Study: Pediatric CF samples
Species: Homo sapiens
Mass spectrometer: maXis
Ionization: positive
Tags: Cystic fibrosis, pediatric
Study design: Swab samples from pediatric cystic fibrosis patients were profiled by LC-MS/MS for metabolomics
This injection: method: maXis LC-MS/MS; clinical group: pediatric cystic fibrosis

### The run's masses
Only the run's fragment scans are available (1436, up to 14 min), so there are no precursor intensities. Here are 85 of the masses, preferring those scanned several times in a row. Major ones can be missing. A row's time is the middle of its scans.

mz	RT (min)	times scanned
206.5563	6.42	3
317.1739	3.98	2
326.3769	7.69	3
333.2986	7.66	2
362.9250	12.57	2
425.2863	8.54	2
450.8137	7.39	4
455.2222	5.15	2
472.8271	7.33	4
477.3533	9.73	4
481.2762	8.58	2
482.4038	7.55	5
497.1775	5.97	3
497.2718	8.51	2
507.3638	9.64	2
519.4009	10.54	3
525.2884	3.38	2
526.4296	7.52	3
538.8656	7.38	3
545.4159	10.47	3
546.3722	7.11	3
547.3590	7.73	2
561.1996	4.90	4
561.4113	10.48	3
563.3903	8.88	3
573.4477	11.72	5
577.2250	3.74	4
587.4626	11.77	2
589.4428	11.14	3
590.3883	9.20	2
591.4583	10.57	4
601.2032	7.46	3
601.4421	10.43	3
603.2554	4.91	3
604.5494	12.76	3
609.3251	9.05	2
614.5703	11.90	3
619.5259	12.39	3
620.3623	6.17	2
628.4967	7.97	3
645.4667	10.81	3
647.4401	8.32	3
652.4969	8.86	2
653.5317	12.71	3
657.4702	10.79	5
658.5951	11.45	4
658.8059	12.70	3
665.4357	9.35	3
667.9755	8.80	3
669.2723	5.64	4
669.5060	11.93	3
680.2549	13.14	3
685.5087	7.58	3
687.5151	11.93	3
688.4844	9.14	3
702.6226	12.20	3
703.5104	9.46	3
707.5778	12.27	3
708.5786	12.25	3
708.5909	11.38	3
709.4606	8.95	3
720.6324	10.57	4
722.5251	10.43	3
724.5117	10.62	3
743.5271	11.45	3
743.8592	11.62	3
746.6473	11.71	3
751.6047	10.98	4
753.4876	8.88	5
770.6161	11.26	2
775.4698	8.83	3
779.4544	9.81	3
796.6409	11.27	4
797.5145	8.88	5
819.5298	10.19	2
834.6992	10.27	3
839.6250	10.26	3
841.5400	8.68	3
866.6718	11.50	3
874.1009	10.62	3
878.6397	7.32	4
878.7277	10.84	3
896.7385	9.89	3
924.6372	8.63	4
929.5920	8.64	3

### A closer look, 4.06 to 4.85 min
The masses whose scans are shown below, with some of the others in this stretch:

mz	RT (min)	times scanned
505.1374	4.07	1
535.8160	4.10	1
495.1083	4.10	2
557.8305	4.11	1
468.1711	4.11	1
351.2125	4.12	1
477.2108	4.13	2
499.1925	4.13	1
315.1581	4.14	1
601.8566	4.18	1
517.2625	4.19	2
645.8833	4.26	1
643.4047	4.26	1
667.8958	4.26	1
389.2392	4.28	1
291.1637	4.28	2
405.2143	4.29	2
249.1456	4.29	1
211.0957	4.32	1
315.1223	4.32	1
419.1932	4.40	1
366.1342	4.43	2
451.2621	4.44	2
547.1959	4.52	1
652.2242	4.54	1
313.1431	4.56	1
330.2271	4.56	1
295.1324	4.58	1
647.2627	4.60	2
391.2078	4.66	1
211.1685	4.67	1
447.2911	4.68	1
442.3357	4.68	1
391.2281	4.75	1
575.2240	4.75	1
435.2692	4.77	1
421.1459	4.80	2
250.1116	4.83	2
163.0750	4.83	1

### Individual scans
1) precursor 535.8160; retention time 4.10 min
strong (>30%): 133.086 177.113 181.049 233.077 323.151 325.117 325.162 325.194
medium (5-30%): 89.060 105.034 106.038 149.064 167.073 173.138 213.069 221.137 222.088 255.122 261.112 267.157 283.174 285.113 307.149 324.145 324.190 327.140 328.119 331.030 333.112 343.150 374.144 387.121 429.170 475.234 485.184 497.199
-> Small ions: 133.086 C6H13O3+, 89.060 C4H9O2+. No confident formula. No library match.

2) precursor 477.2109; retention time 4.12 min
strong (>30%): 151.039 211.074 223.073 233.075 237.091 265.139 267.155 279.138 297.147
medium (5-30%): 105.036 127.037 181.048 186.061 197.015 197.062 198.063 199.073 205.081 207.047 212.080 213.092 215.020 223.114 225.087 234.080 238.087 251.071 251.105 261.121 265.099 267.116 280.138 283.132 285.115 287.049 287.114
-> Ion formula C25H33O9+; adduct and structure open. A better scan would help confirm this. Some main peaks are unassigned, so the spectrum may be mixed.

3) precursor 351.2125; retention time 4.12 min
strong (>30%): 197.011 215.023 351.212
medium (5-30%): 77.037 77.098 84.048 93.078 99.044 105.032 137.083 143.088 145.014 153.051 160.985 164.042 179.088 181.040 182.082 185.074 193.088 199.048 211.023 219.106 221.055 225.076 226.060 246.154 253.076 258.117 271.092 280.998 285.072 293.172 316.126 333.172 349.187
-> Best ion formula, uncertain: C18H32NaO5+. This spectrum alone may not be enough to confirm it. Some main peaks are unassigned, so the spectrum may be mixed.

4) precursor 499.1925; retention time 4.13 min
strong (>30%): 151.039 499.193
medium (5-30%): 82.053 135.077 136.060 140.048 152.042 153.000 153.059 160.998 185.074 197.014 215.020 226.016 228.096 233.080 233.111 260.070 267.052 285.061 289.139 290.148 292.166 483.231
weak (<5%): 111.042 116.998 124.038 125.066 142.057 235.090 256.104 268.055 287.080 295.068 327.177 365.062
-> Likely formula C25H32O9 ([M+Na]+, ion C25H32NaO9+). This ion alone may not settle the call.
Peaks: 111.042 C4H8NaO2+; 135.077 C7H12NaO+; 151.039 C8H7O3+; 233.080 C13H13O4+; 285.061 C12H13O8+; 289.139 C15H22NaO4+; 290.148 C15H23NaO4+•; 292.166 C17H24O4+•; 499.193 precursor

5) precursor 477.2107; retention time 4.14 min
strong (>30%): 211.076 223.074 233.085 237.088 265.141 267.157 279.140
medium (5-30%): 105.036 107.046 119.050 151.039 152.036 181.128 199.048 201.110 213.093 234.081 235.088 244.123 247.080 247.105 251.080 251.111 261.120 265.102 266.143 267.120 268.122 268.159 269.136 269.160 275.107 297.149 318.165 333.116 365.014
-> Appears at about the same time as scan 4, and together they fit one molecule, C25H32O9, as [M+Na]+ there and [M+H]+ here. The ion is then C25H33O9+.

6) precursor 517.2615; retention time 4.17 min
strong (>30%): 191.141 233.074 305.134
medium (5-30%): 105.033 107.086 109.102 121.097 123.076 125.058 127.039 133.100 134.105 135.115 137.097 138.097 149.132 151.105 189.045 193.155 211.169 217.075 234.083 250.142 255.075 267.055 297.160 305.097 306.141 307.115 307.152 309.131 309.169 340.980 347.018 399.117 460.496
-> Best ion formula, uncertain: C25H41O11+. A better scan would help confirm this. Some main peaks are unassigned, so the spectrum may be mixed.

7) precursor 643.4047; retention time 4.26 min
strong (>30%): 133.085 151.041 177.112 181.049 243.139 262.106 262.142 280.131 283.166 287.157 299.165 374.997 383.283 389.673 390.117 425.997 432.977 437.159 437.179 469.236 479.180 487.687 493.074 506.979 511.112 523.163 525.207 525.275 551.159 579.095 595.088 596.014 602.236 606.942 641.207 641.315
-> Best ion formula, uncertain: C34H59O11+. A better scan would help confirm this.

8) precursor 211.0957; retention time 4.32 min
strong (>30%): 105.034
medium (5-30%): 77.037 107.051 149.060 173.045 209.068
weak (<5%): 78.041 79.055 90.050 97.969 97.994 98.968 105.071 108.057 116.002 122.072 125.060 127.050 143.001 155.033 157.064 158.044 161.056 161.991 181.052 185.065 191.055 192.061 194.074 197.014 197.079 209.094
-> Likely formula C11H14O4 ([M+H]+, ion C11H15O4+). Class: Benzene and substituted derivatives.
Chance of each structure for C11H14O4 [M+H]+: 2-(2-Hydroxyethoxy)ethyl benzoate, O=C(OCCOCCO)c1ccccc1, p=0.44; 2-(methoxymethoxy)ethyl benzoate, COCOCCOC(=O)c1ccccc1, p=0.05; not listed, p=0.51
Peaks: 79.055 C6H7+; 105.034 C7H5O+

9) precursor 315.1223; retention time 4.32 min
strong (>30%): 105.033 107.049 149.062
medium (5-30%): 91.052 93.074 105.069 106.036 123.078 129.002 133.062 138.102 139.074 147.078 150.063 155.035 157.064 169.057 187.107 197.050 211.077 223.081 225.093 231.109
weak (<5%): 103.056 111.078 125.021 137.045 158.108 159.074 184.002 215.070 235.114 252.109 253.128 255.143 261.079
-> Likely formula C18H18O5 ([M+H]+, ion C18H19O5+).
Peaks: 105.033 C7H5O+; 105.069 C8H9+; 107.049 C7H7O+; 157.064 C11H9O+; 215.070 C13H11O3+

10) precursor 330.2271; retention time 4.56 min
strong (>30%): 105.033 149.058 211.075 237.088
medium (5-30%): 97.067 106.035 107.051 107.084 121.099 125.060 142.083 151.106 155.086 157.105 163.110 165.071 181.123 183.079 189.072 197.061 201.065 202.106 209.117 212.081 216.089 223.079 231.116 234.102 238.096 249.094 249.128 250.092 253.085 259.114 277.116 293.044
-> Best ion formula, uncertain: C17H32NO5+. A better scan would help confirm this. Some main peaks are unassigned, so the spectrum may be mixed.

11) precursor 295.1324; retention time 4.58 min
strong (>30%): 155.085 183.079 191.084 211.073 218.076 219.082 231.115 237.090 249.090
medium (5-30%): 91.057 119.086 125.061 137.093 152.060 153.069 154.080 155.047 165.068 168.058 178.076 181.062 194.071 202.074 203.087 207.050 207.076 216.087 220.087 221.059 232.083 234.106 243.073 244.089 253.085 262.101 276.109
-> Best ion formula, uncertain: C19H19O3+.

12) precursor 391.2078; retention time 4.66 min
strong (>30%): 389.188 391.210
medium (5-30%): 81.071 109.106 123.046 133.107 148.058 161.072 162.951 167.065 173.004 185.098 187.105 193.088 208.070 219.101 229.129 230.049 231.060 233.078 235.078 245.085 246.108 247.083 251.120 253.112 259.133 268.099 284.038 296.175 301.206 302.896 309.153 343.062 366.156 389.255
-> Best ion formula, uncertain: C20H32NaO6+.

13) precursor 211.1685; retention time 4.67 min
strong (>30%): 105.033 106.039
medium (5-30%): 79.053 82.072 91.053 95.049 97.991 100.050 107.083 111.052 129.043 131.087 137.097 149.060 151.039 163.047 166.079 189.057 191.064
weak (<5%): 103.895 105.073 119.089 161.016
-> Ion formula C13H23O2+; adduct and structure open.

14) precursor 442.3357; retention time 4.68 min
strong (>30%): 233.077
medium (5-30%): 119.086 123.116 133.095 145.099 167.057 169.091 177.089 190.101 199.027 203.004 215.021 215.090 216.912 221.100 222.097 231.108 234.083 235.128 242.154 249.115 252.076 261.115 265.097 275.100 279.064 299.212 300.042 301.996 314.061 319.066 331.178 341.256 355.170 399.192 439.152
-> Small ions: 123.116 C9H15+. No confident formula. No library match.

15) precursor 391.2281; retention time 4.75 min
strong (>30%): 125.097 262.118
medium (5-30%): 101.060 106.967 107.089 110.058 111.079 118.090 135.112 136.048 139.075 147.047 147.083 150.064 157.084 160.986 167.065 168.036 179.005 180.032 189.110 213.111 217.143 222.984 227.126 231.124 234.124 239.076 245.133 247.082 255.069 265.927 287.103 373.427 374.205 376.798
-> Small ions: 135.112 C5H15N2O2+, 101.060 C5H9O2+. No confident formula. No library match.

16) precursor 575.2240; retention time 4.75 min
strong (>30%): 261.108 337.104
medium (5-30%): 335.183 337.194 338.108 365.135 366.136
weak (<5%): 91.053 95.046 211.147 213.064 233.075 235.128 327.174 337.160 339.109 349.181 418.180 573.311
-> Best ion formula, uncertain: C31H36NaO9+.
Peaks: 261.108 C13H18NaO4+; 337.104 C18H18NaO5+; 337.160 C16H26NaO6+; 337.194 C26H25+; 365.135 C20H22NaO5+

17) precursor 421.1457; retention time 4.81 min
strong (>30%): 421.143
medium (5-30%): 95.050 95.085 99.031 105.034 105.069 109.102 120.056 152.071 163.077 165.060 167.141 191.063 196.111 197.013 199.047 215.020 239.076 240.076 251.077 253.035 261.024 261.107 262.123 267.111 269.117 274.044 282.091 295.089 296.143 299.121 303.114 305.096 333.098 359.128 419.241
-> Small ions: 152.071 C8H10NO2+, 95.085 C7H11+. No confident formula. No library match.

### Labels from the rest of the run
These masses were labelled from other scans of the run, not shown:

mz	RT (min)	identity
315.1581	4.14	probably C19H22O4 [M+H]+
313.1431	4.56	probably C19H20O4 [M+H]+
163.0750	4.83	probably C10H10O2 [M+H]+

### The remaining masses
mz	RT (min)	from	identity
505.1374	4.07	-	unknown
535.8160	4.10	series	probably an ethoxylated polymer, in a series with steps of C2H4O
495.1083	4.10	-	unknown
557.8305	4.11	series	probably an ethoxylated polymer, in a series with steps of C2H4O
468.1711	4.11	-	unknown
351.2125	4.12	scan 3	tentatively C18H32NaO5+ (the spectrum may be mixed)
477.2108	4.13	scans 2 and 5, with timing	probably [M+H]+ of the molecule that gives 499.1925 (C25H32O9)
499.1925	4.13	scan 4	probably C25H32O9 [M+Na]+
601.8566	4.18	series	probably an ethoxylated polymer, in a series with steps of C2H4O
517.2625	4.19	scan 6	tentatively C25H41O11+ (the spectrum may be mixed)
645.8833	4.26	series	probably an ethoxylated polymer, in a series with steps of C2H4O
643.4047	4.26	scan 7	tentatively C34H59O11+
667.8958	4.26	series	probably an ethoxylated polymer, in a series with steps of C2H4O
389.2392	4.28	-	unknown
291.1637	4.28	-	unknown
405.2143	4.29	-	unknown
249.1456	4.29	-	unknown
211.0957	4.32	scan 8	probably C11H14O4 [M+H]+
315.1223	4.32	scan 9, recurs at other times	probably C18H18O5 [M+H]+ (perhaps background, or a peak's tail)
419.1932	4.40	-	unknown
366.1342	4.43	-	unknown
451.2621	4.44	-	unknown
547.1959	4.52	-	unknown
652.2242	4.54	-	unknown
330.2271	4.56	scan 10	tentatively C17H32NO5+ (the spectrum may be mixed)
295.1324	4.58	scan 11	tentatively C19H19O3+
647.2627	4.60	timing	probably [2M+Na]+ of the molecule that gives 313.1431 (C19H20O4)
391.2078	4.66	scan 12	tentatively C20H32NaO6+
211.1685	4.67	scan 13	probably C13H23O2+
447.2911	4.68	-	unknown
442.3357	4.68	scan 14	unknown
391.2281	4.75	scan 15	unknown
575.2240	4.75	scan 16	tentatively C31H36NaO9+
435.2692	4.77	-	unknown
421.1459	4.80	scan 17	unknown
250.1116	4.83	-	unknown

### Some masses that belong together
- At 4.13 min, 2 masses probably come from one molecule, C25H32O9: 499.1925 [M+Na]+ and 477.2108 [M+H]+.
- At 4.56 min, 2 masses probably come from one molecule, C19H20O4: 313.1431 [M+H]+ and 647.2627 [2M+Na]+.